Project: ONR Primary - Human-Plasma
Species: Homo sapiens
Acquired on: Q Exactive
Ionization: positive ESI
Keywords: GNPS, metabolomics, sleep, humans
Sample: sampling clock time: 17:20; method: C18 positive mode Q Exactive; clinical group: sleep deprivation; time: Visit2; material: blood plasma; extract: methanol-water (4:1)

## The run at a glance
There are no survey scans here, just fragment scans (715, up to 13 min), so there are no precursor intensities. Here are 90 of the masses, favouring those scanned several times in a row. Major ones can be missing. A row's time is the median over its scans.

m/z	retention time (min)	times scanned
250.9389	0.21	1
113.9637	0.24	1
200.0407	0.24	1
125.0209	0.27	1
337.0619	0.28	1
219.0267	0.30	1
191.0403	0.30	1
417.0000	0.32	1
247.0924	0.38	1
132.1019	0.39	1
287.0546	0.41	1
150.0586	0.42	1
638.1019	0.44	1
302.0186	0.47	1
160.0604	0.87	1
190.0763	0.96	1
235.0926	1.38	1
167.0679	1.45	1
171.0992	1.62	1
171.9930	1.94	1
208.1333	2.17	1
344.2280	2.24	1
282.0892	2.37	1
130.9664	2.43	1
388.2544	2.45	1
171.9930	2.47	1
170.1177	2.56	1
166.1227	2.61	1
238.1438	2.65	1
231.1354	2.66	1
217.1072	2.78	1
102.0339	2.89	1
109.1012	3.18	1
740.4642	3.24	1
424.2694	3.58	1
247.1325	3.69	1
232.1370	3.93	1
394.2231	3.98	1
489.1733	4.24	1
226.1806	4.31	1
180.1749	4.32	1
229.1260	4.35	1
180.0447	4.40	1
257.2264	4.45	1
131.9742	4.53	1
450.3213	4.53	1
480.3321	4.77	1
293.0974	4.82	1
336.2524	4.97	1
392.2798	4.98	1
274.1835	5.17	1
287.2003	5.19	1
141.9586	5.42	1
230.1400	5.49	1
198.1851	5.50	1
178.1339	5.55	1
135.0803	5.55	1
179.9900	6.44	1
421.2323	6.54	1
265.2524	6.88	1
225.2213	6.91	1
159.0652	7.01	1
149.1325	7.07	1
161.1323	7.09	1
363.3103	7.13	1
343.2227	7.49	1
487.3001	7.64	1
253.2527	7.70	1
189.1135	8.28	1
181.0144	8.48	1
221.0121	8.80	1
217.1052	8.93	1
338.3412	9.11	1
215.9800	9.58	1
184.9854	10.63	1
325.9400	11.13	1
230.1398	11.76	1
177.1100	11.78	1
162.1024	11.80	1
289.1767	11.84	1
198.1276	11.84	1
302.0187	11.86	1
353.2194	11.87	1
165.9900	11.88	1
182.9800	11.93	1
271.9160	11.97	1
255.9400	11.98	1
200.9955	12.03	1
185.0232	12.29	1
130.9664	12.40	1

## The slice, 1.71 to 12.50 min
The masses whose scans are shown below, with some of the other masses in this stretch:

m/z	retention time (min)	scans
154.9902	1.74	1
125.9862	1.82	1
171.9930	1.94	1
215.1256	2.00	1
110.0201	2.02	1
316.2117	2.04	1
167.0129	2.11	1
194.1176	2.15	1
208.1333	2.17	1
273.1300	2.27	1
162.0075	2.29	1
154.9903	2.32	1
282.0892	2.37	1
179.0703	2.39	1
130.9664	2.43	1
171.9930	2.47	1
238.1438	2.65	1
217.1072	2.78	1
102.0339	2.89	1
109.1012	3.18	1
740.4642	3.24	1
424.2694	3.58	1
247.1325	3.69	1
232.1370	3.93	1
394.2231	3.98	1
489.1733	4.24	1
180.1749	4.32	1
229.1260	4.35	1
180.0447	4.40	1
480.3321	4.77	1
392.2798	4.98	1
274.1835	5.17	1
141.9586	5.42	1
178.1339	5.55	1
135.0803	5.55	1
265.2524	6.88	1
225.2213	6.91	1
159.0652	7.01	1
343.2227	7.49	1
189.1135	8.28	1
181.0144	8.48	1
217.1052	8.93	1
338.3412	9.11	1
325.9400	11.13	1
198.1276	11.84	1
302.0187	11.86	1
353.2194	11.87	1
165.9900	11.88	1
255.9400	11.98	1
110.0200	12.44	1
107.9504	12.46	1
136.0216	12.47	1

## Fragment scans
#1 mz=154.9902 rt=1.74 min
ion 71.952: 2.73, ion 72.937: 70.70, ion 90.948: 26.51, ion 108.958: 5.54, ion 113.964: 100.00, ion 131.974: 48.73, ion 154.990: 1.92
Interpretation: Likely inorganic or metal-containing ion.

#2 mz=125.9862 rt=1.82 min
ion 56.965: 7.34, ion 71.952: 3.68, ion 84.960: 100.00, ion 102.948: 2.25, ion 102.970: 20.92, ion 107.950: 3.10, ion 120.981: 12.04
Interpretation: Probably not a sample metabolite as such: calcium adduct ion, CaC3H4NO2+.

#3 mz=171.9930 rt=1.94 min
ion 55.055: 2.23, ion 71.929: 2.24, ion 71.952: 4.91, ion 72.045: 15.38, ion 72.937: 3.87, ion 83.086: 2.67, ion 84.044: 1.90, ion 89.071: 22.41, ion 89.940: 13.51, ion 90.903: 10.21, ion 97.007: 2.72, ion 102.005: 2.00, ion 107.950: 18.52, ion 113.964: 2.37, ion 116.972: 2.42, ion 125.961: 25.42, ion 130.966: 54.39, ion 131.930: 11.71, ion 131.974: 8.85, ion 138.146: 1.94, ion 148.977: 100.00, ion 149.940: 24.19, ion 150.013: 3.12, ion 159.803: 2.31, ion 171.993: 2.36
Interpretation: Likely inorganic or metal-containing ion.

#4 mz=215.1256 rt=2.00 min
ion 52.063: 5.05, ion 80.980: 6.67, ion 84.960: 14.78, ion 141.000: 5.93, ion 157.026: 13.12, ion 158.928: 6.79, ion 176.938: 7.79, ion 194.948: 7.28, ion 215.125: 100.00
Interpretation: Likely inorganic or metal-containing ion. A better scan would help confirm this.

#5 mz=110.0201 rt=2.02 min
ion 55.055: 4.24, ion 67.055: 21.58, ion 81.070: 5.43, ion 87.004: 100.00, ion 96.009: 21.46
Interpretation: Likely inorganic or metal-containing ion. A better scan would help confirm this.

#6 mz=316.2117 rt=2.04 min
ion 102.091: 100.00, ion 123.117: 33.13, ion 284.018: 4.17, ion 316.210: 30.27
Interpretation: C16H30NO5+; most likely C16H29NO5 as [M+H]+. No structure assigned. A better scan would help confirm this.
Assigned peaks:
  316.210 precursor
  123.117 C9H15+
  102.091 C5H12NO+

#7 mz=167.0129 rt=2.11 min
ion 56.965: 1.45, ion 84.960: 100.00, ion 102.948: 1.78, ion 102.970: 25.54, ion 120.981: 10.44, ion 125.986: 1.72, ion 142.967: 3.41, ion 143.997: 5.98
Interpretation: Likely inorganic or metal-containing ion.

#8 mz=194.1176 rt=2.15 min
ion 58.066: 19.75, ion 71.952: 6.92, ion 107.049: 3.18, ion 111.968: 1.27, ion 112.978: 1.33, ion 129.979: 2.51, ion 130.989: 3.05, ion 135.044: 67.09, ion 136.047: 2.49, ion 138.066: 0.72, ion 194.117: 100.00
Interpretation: Tentatively (4-carboxyphenyl)methyl-trimethylazanium, C[N+](C)(C)Cc1ccc(C(=O)O)cc1 or a related isomer (C11H16NO2, [M]+).
Assigned peaks:
  194.117 precursor
  135.044 C8H7O2+ (C3H9N lost)
  107.049 C7H7O+ (C4H9NO lost)
  58.066 C3H8N+
Possible structures for C11H16NO2 [M]+ (probability):
  (4-carboxyphenyl)methyl-trimethylazanium, C[N+](C)(C)Cc1ccc(C(=O)O)cc1 0.39
  (3-carboxyphenyl)methyl-trimethylazanium, C[N+](C)(C)Cc1cccc(C(=O)O)c1 0.06
  not listed 0.55

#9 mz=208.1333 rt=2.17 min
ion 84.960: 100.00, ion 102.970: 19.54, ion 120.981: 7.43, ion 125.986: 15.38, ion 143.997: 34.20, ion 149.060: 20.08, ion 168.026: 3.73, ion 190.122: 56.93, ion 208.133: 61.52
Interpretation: The ion is C12H18NO2+. A better scan would help confirm this. Some main peaks are unassigned, so the spectrum may be mixed.

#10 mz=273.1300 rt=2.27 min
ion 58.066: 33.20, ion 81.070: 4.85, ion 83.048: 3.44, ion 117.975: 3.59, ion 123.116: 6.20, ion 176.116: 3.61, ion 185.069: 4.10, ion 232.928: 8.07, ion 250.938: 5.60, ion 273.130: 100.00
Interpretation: Likely inorganic or metal-containing ion. A better scan would help confirm this.

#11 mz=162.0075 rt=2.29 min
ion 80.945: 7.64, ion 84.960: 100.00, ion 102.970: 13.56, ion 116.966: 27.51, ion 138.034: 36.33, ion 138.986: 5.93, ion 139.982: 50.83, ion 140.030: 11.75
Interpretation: Likely inorganic or metal-containing ion.

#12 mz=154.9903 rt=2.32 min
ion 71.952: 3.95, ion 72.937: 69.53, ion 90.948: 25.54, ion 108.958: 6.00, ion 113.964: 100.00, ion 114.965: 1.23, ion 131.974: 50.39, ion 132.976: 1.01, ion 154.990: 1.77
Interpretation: Likely inorganic or metal-containing ion.

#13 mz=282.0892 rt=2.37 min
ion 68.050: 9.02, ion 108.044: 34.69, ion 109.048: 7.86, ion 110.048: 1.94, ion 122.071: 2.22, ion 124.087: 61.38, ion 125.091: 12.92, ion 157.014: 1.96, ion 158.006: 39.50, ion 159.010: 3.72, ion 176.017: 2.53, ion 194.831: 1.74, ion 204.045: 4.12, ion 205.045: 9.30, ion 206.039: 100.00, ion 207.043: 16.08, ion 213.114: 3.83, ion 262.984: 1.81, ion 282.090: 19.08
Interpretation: Small ions: 124.087 C6H10N3+, 108.044 C6H6NO+, 68.050 C4H6N+.

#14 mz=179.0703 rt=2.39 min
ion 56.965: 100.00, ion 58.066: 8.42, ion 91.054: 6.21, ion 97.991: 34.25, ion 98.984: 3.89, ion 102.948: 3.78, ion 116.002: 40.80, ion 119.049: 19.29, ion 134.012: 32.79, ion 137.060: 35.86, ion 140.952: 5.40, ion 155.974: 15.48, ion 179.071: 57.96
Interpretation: Ion formula probably C10H11O3+. The call may need more than this one scan. Some main peaks are unassigned, so the spectrum may be mixed.

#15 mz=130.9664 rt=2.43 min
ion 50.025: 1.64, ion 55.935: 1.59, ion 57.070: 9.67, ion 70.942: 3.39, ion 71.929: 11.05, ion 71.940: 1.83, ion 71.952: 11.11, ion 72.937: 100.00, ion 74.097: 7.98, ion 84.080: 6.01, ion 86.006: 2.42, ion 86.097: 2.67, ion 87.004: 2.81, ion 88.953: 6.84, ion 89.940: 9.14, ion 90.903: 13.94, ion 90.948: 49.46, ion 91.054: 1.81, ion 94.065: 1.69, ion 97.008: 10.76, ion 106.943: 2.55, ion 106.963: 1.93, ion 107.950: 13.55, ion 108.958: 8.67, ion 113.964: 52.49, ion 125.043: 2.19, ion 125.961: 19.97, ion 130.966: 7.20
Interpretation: Likely inorganic or metal-containing ion.

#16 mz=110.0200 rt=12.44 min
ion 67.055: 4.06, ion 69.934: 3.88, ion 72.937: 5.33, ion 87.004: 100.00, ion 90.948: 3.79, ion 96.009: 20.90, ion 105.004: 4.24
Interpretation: Likely inorganic or metal-containing ion.

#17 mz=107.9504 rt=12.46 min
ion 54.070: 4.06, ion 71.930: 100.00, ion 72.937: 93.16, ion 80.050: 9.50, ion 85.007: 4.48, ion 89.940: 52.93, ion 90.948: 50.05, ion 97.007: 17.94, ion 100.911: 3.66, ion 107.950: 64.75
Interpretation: Likely inorganic or metal-containing ion.

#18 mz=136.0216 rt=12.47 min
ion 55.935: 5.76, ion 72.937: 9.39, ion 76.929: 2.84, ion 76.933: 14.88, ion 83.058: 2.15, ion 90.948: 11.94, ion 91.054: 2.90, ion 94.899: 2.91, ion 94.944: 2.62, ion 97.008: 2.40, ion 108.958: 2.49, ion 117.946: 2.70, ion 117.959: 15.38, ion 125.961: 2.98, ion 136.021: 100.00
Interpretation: Likely inorganic or metal-containing ion.

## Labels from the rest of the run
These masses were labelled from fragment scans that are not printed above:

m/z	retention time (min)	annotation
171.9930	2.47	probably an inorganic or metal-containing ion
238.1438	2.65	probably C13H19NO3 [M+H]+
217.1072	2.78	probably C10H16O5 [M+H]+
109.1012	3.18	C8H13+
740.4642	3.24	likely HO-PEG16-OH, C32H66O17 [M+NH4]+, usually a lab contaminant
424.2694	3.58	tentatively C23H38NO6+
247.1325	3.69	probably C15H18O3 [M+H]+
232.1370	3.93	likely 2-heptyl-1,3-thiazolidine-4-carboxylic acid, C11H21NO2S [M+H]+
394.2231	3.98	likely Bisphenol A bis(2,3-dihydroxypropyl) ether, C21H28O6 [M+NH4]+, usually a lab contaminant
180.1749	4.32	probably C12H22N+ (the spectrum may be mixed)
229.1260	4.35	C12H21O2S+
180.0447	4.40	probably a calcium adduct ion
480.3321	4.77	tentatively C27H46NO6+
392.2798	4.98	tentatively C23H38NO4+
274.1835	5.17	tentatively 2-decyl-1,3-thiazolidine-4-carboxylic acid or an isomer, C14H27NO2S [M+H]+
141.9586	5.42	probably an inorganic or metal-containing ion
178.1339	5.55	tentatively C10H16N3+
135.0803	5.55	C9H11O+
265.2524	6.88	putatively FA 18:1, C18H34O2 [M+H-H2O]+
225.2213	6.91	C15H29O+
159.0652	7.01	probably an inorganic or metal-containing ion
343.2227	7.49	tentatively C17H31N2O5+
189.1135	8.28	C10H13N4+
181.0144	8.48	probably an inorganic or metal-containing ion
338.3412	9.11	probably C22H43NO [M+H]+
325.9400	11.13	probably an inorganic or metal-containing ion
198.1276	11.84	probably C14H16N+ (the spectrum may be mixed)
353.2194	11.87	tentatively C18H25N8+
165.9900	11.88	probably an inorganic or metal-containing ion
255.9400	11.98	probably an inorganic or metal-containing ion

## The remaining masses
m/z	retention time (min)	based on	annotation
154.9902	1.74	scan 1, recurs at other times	probably an inorganic or metal-containing ion (perhaps background, or a peak's tail)
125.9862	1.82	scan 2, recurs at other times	probably a calcium adduct ion (perhaps background, or a peak's tail)
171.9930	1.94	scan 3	probably an inorganic or metal-containing ion
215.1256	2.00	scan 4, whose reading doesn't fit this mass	unlabelled
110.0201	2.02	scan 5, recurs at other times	probably an inorganic or metal-containing ion (perhaps background, or a peak's tail)
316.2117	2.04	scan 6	probably C16H29NO5 [M+H]+
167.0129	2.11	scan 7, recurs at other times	probably an inorganic or metal-containing ion (perhaps background, or a peak's tail)
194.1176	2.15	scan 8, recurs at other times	tentatively (4-carboxyphenyl)methyl-trimethylazanium or an isomer, C11H16NO2 [M]+, usually a lab contaminant (perhaps background, or a peak's tail)
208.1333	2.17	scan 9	probably C12H18NO2+ (the spectrum may be mixed)
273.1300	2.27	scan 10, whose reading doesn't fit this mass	unlabelled
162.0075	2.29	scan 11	probably an inorganic or metal-containing ion
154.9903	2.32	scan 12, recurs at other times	probably an inorganic or metal-containing ion (perhaps background, or a peak's tail)
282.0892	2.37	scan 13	unlabelled
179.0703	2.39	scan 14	tentatively C10H11O3+ (the spectrum may be mixed)
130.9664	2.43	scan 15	probably an inorganic or metal-containing ion
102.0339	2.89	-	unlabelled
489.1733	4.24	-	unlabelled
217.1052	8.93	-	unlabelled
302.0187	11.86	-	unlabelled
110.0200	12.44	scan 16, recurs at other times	probably an inorganic or metal-containing ion (perhaps background, or a peak's tail)
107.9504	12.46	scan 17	probably an inorganic or metal-containing ion
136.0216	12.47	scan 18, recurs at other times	probably an inorganic or metal-containing ion (perhaps background, or a peak's tail)